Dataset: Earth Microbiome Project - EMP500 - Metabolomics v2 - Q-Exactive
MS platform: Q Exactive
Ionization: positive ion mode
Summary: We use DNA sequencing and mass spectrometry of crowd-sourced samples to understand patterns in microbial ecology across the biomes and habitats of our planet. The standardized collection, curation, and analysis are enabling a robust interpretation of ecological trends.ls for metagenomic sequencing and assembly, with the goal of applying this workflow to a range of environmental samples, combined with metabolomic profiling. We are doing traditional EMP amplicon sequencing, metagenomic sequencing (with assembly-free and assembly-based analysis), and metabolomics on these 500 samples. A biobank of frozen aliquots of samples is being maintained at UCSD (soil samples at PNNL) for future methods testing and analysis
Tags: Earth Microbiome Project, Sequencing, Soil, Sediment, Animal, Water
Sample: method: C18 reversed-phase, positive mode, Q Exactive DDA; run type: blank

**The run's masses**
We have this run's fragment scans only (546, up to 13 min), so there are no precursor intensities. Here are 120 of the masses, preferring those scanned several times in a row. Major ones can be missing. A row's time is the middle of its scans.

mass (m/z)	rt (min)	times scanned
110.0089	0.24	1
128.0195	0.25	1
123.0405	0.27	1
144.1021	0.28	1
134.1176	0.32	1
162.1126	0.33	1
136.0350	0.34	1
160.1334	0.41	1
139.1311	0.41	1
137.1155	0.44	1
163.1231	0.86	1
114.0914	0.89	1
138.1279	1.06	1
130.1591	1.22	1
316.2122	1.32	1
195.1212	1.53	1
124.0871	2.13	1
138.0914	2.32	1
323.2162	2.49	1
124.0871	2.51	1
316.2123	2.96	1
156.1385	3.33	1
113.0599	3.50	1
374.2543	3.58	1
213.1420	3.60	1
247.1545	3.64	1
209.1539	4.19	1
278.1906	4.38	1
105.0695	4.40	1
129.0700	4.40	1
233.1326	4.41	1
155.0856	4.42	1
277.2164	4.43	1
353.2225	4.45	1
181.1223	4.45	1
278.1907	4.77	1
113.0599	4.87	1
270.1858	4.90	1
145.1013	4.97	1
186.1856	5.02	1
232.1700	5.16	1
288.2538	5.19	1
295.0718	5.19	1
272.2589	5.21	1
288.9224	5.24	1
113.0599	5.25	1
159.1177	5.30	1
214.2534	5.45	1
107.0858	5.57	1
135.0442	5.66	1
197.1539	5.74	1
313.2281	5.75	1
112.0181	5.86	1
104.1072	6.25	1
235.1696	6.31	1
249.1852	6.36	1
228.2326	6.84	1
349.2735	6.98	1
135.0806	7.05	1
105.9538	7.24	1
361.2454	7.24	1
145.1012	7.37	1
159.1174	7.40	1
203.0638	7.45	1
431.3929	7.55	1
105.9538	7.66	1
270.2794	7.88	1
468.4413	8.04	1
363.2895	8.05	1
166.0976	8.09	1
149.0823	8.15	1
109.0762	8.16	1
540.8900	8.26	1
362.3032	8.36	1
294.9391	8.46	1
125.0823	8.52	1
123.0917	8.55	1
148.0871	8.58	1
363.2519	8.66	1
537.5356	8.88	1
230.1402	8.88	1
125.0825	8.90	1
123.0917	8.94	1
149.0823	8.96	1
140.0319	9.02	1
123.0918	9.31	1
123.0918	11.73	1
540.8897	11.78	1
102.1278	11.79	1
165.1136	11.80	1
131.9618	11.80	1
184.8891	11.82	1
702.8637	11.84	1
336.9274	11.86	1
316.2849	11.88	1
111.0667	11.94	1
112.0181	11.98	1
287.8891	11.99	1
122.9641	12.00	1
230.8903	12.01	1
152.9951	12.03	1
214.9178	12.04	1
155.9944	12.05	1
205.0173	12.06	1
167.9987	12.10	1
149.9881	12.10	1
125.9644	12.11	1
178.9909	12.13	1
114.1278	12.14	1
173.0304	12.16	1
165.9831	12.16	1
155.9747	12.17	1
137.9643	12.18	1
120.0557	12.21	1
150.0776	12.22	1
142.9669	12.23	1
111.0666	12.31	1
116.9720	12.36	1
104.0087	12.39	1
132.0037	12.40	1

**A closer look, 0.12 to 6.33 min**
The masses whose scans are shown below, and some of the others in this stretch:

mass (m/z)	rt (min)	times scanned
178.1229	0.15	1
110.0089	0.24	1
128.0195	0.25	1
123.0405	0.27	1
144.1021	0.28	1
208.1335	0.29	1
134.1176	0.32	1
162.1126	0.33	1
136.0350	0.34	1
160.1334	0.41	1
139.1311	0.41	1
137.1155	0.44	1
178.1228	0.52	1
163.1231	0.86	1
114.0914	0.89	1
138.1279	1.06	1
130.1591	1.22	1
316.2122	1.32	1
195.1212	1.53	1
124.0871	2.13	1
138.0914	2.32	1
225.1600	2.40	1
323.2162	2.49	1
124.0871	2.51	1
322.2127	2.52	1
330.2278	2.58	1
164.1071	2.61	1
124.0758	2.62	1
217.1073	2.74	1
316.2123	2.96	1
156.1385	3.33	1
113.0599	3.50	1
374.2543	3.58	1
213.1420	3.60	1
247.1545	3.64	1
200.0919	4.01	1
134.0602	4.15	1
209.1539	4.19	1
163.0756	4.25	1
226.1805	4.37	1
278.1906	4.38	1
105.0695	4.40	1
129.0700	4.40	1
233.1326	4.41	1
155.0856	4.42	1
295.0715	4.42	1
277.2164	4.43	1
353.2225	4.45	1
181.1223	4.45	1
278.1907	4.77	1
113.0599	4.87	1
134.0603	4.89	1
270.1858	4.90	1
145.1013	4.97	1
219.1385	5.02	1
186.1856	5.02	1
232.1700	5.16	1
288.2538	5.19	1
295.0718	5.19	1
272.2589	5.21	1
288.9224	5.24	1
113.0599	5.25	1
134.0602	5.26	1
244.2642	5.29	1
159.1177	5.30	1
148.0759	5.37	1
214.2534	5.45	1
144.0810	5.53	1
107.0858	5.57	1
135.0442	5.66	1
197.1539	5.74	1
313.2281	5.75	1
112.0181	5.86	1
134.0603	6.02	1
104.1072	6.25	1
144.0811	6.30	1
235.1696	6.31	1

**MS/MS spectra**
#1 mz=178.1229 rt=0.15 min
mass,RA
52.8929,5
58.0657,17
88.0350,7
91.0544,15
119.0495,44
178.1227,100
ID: Composition C11H16NO+; not identified further. Estimated probability 1.00.
Possible structures for C11H16NO [M]+ (probability):
  0.34 (3-formylphenyl)methyl-trimethylazanium, C[N+](C)(C)Cc1cccc(C=O)c1
  0.27 (2-formylphenyl)methyl-trimethylazanium, C[N+](C)(C)Cc1ccccc1C=O
  0.16 trimethyl(phenacyl)azanium, C[N+](C)(C)CC(=O)c1ccccc1
  0.04 (4-formylphenyl)methyl-trimethylazanium, C[N+](C)(C)Cc1ccc(C=O)cc1
  0.19 something else
Peak formulas, by exact mass:
  m/z 178.1227 C11H16NO+ (precursor)
  m/z 119.0495 C8H7O+
  m/z 91.0544 C7H7+
  m/z 58.0657 C3H8N+

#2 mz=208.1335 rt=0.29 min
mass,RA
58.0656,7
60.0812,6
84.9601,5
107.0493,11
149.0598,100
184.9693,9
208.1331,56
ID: Composition C12H18NO2+; not identified further. Estimated probability 1.00.
Peak formulas, by exact mass:
  m/z 208.1331 C12H18NO2+ (precursor)
  m/z 149.0598 C9H9O2+
  m/z 107.0493 C7H7O+
  m/z 60.0812 C3H10N+
  m/z 58.0656 C3H8N+

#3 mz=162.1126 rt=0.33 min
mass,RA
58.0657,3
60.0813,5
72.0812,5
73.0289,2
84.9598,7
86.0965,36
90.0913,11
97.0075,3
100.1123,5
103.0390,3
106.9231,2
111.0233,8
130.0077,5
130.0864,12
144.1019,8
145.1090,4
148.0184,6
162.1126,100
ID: Composition C7H16NO3+; not identified further. Estimated probability 1.00.
Peak formulas, by exact mass:
  m/z 162.1126 C7H16NO3+ (precursor)
  m/z 144.1019 C7H14NO2+
  m/z 130.0864 C6H12NO2+
  m/z 103.0390 C4H7O3+
  m/z 100.1123 C6H14N+
  m/z 90.0913 C4H12NO+
  m/z 86.0965 C5H12N+
  m/z 73.0289 C3H5O2+
  m/z 72.0812 C4H10N+
  m/z 60.0813 C3H10N+
  m/z 58.0657 C3H8N+

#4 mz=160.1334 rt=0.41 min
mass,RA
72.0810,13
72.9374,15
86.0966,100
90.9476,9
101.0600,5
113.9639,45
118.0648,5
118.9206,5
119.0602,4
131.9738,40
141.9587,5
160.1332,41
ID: Composition C8H18NO2+; not identified further. Estimated probability 0.97.
Peak formulas, by exact mass:
  m/z 160.1332 C8H18NO2+ (precursor)
  m/z 101.0600 C5H9O2+
  m/z 86.0966 C5H12N+
  m/z 72.0810 C4H10N+

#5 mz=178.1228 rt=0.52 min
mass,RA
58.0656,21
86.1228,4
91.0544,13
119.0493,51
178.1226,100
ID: Composition C11H16NO+; not identified further. Estimated probability 1.00.
Possible structures for C11H16NO [M]+ (probability):
  0.34 (3-formylphenyl)methyl-trimethylazanium, C[N+](C)(C)Cc1cccc(C=O)c1
  0.27 (2-formylphenyl)methyl-trimethylazanium, C[N+](C)(C)Cc1ccccc1C=O
  0.16 trimethyl(phenacyl)azanium, C[N+](C)(C)CC(=O)c1ccccc1
  0.04 (4-formylphenyl)methyl-trimethylazanium, C[N+](C)(C)Cc1ccc(C=O)cc1
  0.19 something else
Peak formulas, by exact mass:
  m/z 178.1226 C11H16NO+ (precursor)
  m/z 119.0493 C8H7O+
  m/z 91.0544 C7H7+
  m/z 58.0656 C3H8N+

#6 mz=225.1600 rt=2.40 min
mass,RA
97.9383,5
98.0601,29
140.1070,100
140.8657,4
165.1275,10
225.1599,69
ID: Composition C12H21N2O2+; not identified further. Estimated probability 0.99.
Possible structures for C12H20N2O2 [M+H]+ (probability):
  0.22 1-[4-(2-oxopyrrolidin-1-yl)butyl]pyrrolidin-2-one, O=C1CCCN1CCCCN1CCCC1=O
  0.14 1-[3-(2-oxopyrrolidin-1-yl)butyl]pyrrolidin-2-one, CC(CCN1CCCC1=O)N1CCCC1=O
  0.08 1-[2-methyl-3-(2-oxopyrrolidin-1-yl)propyl]pyrrolidin-2-one, CC(CN1CCCC1=O)CN1CCCC1=O
  0.56 something else
Peak formulas, by exact mass:
  m/z 225.1599 C12H21N2O2+ (precursor)
  m/z 165.1275 C11H17O+
  m/z 140.1070 C8H14NO+
  m/z 98.0601 C5H8NO+

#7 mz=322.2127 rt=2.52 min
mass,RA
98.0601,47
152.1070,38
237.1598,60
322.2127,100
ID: Likely formula C17H27N3O3 ([M+H]+, ion C17H28N3O3+). Estimated probability 0.73.
Peak formulas, by exact mass:
  m/z 322.2127 C17H28N3O3+ (precursor)
  m/z 237.1598 C13H21N2O2+
  m/z 152.1070 C9H14NO+
  m/z 98.0601 C5H8NO+

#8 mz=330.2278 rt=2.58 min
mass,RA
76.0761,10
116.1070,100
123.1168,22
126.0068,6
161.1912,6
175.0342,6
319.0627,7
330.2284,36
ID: Likely formula C17H31NO5 ([M+H]+, ion C17H32NO5+). Estimated probability 0.93.
Possible structures for C17H31NO5 [M+H]+ (probability):
  0.09 COCCN1C(C)(C)CC(OC(=O)CCCC(=O)O)CC1(C)C (in silico)
  0.06 COCCN1C(C)(C)CC(OC(=O)CCC(=O)OC)CC1(C)C (in silico)
  0.85 something else
Peak formulas, by exact mass:
  m/z 330.2284 C17H32NO5+ (precursor)
  m/z 123.1168 C9H15+
  m/z 116.1070 C6H14NO+
  m/z 76.0761 C3H10NO+

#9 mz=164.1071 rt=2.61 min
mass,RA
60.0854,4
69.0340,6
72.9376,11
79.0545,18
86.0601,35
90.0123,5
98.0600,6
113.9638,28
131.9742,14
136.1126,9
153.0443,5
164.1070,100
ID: Composition C10H14NO+; not identified further. Estimated probability 0.99.
Peak formulas, by exact mass:
  m/z 164.1070 C10H14NO+ (precursor)
  m/z 136.1126 C9H14N+
  m/z 98.0600 C5H8NO+
  m/z 86.0601 C4H8NO+
  m/z 79.0545 C6H7+
  m/z 69.0340 C4H5O+

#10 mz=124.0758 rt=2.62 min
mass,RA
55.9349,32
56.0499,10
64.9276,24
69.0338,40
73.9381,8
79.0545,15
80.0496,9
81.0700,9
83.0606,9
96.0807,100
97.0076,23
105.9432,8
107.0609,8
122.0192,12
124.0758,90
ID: Composition C7H10NO+; not identified further. Estimated probability 1.00.
Peak formulas, by exact mass:
  m/z 124.0758 C7H10NO+ (precursor)
  m/z 96.0807 C6H10N+
  m/z 81.0700 C6H9+
  m/z 80.0496 C5H6N+
  m/z 79.0545 C6H7+
  m/z 69.0338 C4H5O+
  m/z 56.0499 C3H6N+

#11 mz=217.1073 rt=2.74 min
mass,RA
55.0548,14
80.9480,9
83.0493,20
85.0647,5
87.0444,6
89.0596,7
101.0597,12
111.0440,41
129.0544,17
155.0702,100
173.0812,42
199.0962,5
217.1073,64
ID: Likely formula C10H16O5 ([M+H]+, ion C10H17O5+). Estimated probability 0.80.
Peak formulas, by exact mass:
  m/z 217.1073 C10H17O5+ (precursor)
  m/z 199.0962 C10H15O4+
  m/z 173.0812 C8H13O4+
  m/z 155.0702 C8H11O3+
  m/z 129.0544 C6H9O3+
  m/z 111.0440 C6H7O2+
  m/z 101.0597 C5H9O2+
  m/z 89.0596 C4H9O2+
  m/z 87.0444 C4H7O2+
  m/z 85.0647 C5H9O+
  m/z 83.0493 C5H7O+
  m/z 55.0548 C4H7+

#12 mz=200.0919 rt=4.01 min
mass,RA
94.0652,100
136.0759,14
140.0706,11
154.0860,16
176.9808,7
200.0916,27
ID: Likely formula C9H13NO4 ([M+H]+, ion C9H14NO4+). Estimated probability 0.92.
Peak formulas, by exact mass:
  m/z 200.0916 C9H14NO4+ (precursor)
  m/z 154.0860 C8H12NO2+
  m/z 140.0706 C7H10NO2+
  m/z 136.0759 C8H10NO+
  m/z 94.0652 C6H8N+

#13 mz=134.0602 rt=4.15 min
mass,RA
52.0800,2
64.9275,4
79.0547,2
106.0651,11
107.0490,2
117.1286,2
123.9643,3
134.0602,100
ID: Composition C8H8NO+; not identified further. Estimated probability 0.97.
Possible structures (probability):
  0.09 2-Oxindole, O=C1Cc2ccccc2N1 as [M+H]+
  0.05 Phenylglycine, NC(C(=O)O)c1ccccc1 as [M+H-H2O]+
  0.04 2-Amino-3-methylbenzoic acid, Cc1cccc(C(=O)O)c1N as [M+H-H2O]+
  0.82 something else
Peak formulas, by exact mass:
  m/z 134.0602 C8H8NO+ (precursor)
  m/z 107.0490 C7H7O+
  m/z 106.0651 C7H8N+
  m/z 79.0547 C6H7+

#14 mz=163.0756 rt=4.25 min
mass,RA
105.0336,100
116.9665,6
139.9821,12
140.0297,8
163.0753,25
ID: Composition C10H11O2+; not identified further. Estimated probability 0.94.
Possible structures (probability):
  0.04 3-hydroxypropyl benzoate, O=C(OCCCO)c1ccccc1 as [M+H-H2O]+
  0.04 Benzoylacetone, CC(=O)CC(=O)c1ccccc1 as [M+H]+
  0.04 Allyl benzoate, C=CCOC(=O)c1ccccc1 as [M+H]+
  0.88 something else
Peak formulas, by exact mass:
  m/z 163.0753 C10H11O2+ (precursor)
  m/z 105.0336 C7H5O+

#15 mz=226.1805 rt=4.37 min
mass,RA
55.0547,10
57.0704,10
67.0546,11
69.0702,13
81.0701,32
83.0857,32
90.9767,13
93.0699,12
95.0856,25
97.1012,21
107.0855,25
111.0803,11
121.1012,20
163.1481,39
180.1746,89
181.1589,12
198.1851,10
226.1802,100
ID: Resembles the [M+H-H2O]+ spectrum of FA 13:1;O2 (m/z 227.1642); the precursor differs by +HN -O. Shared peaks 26, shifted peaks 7. Ion formula C13H24NO2+. Reads as O replaced by NH (such as acid to amide). The link is tentative.
Peak formulas, by exact mass:
  m/z 226.1802 C13H24NO2+ (precursor)
  m/z 181.1589 C12H21O+
  m/z 180.1746 C12H22N+
  m/z 163.1481 C12H19+
  m/z 121.1012 C9H13+
  m/z 111.0803 C7H11O+
  m/z 107.0855 C8H11+
  m/z 97.1012 C7H13+
  m/z 95.0856 C7H11+
  m/z 93.0699 C7H9+
  m/z 83.0857 C6H11+
  m/z 81.0701 C6H9+
  m/z 69.0702 C5H9+
  m/z 67.0546 C5H7+
  m/z 57.0704 C4H9+
  m/z 55.0547 C4H7+

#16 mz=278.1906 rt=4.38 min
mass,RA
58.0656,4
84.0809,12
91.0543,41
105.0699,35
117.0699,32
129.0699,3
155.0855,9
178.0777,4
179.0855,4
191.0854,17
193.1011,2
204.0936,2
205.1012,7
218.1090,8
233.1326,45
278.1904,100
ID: [M+H]+, C20H23N, CN(C)CCC=C1c2ccccc2CCc2ccccc21, Amitriptyline [level 2].
Peak formulas, by exact mass:
  m/z 278.1904 C20H24N+ (precursor)
  m/z 233.1326 C18H17+
  m/z 218.1090 C17H14+•
  m/z 205.1012 C16H13+ (*C=C1c2ccccc2CCc2ccccc21)
  m/z 193.1011 C15H13+
  m/z 191.0854 C15H11+
  m/z 179.0855 C14H11+
  m/z 155.0855 C12H11+
  m/z 129.0699 C10H9+
  m/z 117.0699 C9H9+
  m/z 105.0699 C8H9+
  m/z 91.0543 C7H7+ benzyl/tropylium
  m/z 84.0809 C5H10N+
  m/z 58.0656 C3H8N+ dimethyliminium

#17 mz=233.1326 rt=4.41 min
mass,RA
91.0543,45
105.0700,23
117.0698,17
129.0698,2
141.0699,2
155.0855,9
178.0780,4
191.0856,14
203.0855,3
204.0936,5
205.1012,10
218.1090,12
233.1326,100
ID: Composition C18H17+; not identified further. Estimated probability 1.00.
Peak formulas, by exact mass:
  m/z 233.1326 C18H17+ (precursor)
  m/z 218.1090 C17H14+•
  m/z 205.1012 C16H13+
  m/z 204.0936 C16H12+•
  m/z 203.0855 C16H11+
  m/z 191.0856 C15H11+
  m/z 155.0855 C12H11+
  m/z 141.0699 C11H9+
  m/z 129.0698 C10H9+
  m/z 117.0698 C9H9+
  m/z 105.0700 C8H9+
  m/z 91.0543 C7H7+

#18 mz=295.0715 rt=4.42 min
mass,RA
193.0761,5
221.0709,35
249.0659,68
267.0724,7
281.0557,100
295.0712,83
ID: Composition C16H11N2O4+; not identified further. Estimated probability 0.99.
Peak formulas, by exact mass:
  m/z 295.0712 C16H11N2O4+ (precursor)
  m/z 281.0557 C15H9N2O4+
  m/z 249.0659 C15H9N2O2+
  m/z 221.0709 C14H9N2O+
  m/z 193.0761 C13H9N2+

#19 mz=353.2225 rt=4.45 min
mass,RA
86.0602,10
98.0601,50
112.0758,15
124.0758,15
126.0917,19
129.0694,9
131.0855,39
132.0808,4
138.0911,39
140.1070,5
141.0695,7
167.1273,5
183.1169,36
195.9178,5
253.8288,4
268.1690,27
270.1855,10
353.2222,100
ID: Composition C22H29N2O2+; not identified further. Estimated probability 0.99.
Peak formulas, by exact mass:
  m/z 353.2222 C22H29N2O2+ (precursor)
  m/z 270.1855 C18H24NO+
  m/z 268.1690 C18H22NO+
  m/z 183.1169 C14H15+
  m/z 141.0695 C11H9+
  m/z 140.1070 C8H14NO+
  m/z 138.0911 C8H12NO+
  m/z 132.0808 C9H10N+
  m/z 131.0855 C10H11+
  m/z 129.0694 C10H9+
  m/z 126.0917 C7H12NO+
  m/z 124.0758 C7H10NO+
  m/z 112.0758 C6H10NO+
  m/z 98.0601 C5H8NO+
  m/z 86.0602 C4H8NO+

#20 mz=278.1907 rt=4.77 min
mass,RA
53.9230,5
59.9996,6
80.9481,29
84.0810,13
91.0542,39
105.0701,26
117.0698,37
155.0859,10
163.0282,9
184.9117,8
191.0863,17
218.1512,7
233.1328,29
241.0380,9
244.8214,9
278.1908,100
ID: Composition C20H24N+; not identified further. Estimated probability 1.00.
Peak formulas, by exact mass:
  m/z 278.1908 C20H24N+ (precursor)
  m/z 233.1328 C18H17+
  m/z 191.0863 C15H11+
  m/z 155.0859 C12H11+
  m/z 117.0698 C9H9+
  m/z 105.0701 C8H9+
  m/z 91.0542 C7H7+
  m/z 84.0810 C5H10N+

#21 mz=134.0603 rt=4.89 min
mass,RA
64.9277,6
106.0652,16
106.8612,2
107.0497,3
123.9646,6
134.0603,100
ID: Likely formula C8H7NO ([M+H]+, ion C8H8NO+). Estimated probability 0.78.
Possible structures for C8H7NO [M+H]+ (probability):
  0.36 2-Oxindole, O=C1Cc2ccccc2N1
  0.64 something else
Peak formulas, by exact mass:
  m/z 134.0603 C8H8NO+ (precursor)
  m/z 107.0497 C7H7O+
  m/z 106.0652 C7H8N+

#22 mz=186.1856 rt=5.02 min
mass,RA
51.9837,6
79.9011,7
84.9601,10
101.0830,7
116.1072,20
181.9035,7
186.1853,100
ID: Best ion formula, uncertain: C11H24NO+.

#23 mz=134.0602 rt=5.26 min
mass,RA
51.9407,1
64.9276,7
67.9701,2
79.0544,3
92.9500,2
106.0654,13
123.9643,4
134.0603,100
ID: Composition C8H8NO+; not identified further.

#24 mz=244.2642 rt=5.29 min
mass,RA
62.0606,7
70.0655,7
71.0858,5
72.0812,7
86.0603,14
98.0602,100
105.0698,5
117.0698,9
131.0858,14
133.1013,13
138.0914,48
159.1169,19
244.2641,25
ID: Best ion formula, uncertain: C15H34NO+.

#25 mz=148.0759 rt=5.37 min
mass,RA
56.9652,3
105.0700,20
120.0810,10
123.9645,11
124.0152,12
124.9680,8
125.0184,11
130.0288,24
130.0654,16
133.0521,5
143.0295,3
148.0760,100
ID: Likely formula C9H9NO ([M+H]+, ion C9H10NO+).

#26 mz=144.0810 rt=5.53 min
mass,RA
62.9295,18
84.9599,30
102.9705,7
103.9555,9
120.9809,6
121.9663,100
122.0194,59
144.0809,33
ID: Best ion formula, uncertain: C10H10N+. This spectrum alone may not be enough to confirm it. Some main peaks are unassigned, so the spectrum may be mixed.

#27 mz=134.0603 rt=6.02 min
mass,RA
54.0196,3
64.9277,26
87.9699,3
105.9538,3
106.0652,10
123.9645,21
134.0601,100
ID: Composition C8H8NO+; not identified further.

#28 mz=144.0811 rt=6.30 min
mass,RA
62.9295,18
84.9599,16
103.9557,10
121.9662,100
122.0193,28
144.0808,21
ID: Likely inorganic or metal-containing ion. Estimated probability 0.80.

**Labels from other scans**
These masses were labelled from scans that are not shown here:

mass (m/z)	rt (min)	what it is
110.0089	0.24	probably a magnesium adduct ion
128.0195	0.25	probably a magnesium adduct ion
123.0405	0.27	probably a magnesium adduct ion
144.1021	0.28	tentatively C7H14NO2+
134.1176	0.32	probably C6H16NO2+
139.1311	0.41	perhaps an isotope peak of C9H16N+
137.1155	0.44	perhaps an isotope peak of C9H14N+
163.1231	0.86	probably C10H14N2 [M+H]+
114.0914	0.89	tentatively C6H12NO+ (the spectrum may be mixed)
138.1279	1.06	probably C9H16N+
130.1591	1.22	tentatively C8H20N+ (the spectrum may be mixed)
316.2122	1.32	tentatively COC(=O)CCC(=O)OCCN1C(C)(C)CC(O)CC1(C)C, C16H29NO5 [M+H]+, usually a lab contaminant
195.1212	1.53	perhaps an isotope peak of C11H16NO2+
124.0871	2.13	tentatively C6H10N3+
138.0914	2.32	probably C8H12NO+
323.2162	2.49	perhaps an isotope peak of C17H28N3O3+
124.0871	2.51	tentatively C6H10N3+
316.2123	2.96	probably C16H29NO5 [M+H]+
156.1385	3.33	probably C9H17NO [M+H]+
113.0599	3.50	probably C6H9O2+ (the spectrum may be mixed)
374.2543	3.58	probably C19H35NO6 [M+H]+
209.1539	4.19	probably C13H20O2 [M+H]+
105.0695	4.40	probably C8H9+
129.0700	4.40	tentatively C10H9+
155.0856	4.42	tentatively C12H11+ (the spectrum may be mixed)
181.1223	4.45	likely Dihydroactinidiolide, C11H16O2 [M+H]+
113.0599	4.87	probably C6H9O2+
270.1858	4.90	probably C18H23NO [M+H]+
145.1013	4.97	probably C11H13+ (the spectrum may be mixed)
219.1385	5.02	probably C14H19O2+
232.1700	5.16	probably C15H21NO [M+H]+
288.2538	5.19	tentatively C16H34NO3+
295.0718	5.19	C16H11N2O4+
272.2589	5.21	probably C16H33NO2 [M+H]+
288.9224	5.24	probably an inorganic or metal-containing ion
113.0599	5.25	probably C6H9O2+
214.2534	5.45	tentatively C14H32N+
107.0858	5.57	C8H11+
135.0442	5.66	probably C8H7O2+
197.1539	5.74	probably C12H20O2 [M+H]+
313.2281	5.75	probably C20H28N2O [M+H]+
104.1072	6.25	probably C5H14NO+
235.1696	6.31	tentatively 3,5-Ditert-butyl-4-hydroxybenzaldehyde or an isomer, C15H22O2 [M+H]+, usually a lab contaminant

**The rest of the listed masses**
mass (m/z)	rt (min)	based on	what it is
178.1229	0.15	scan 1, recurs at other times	C11H16NO+ (perhaps background, or a peak's tail)
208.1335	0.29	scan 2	C12H18NO2+
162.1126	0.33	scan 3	C7H16NO3+
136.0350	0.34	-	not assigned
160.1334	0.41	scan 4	C8H18NO2+
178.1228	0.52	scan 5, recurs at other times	C11H16NO+ (perhaps background, or a peak's tail)
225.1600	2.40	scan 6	C12H21N2O2+
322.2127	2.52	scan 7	probably C17H27N3O3 [M+H]+
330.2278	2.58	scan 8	probably C17H31NO5 [M+H]+
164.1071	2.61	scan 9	C10H14NO+
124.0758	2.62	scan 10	C7H10NO+
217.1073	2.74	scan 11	probably C10H16O5 [M+H]+
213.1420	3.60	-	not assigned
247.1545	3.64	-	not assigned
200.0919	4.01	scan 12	probably C9H13NO4 [M+H]+
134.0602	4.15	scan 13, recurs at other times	C8H8NO+ (perhaps background, or a peak's tail)
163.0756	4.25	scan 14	C10H11O2+
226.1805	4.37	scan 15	C13H24NO2+
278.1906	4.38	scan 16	putatively Amitriptyline, C20H23N [M+H]+
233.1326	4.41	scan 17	C18H17+
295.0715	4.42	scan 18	C16H11N2O4+
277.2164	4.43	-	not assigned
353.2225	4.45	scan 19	C22H29N2O2+
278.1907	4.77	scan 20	C20H24N+
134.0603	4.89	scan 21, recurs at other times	probably C8H7NO [M+H]+ (perhaps background, or a peak's tail)
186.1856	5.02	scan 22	tentatively C11H24NO+
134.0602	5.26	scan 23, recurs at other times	probably C8H8NO+ (perhaps background, or a peak's tail)
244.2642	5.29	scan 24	tentatively C15H34NO+
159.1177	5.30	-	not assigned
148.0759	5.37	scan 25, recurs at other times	probably C9H9NO [M+H]+ (perhaps background, or a peak's tail)
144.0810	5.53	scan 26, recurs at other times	tentatively C10H10N+ (the spectrum may be mixed) (perhaps background, or a peak's tail)
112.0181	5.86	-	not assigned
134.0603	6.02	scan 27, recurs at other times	probably C8H8NO+ (perhaps background, or a peak's tail)
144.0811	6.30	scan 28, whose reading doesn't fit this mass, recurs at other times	not assigned (perhaps background, or a peak's tail)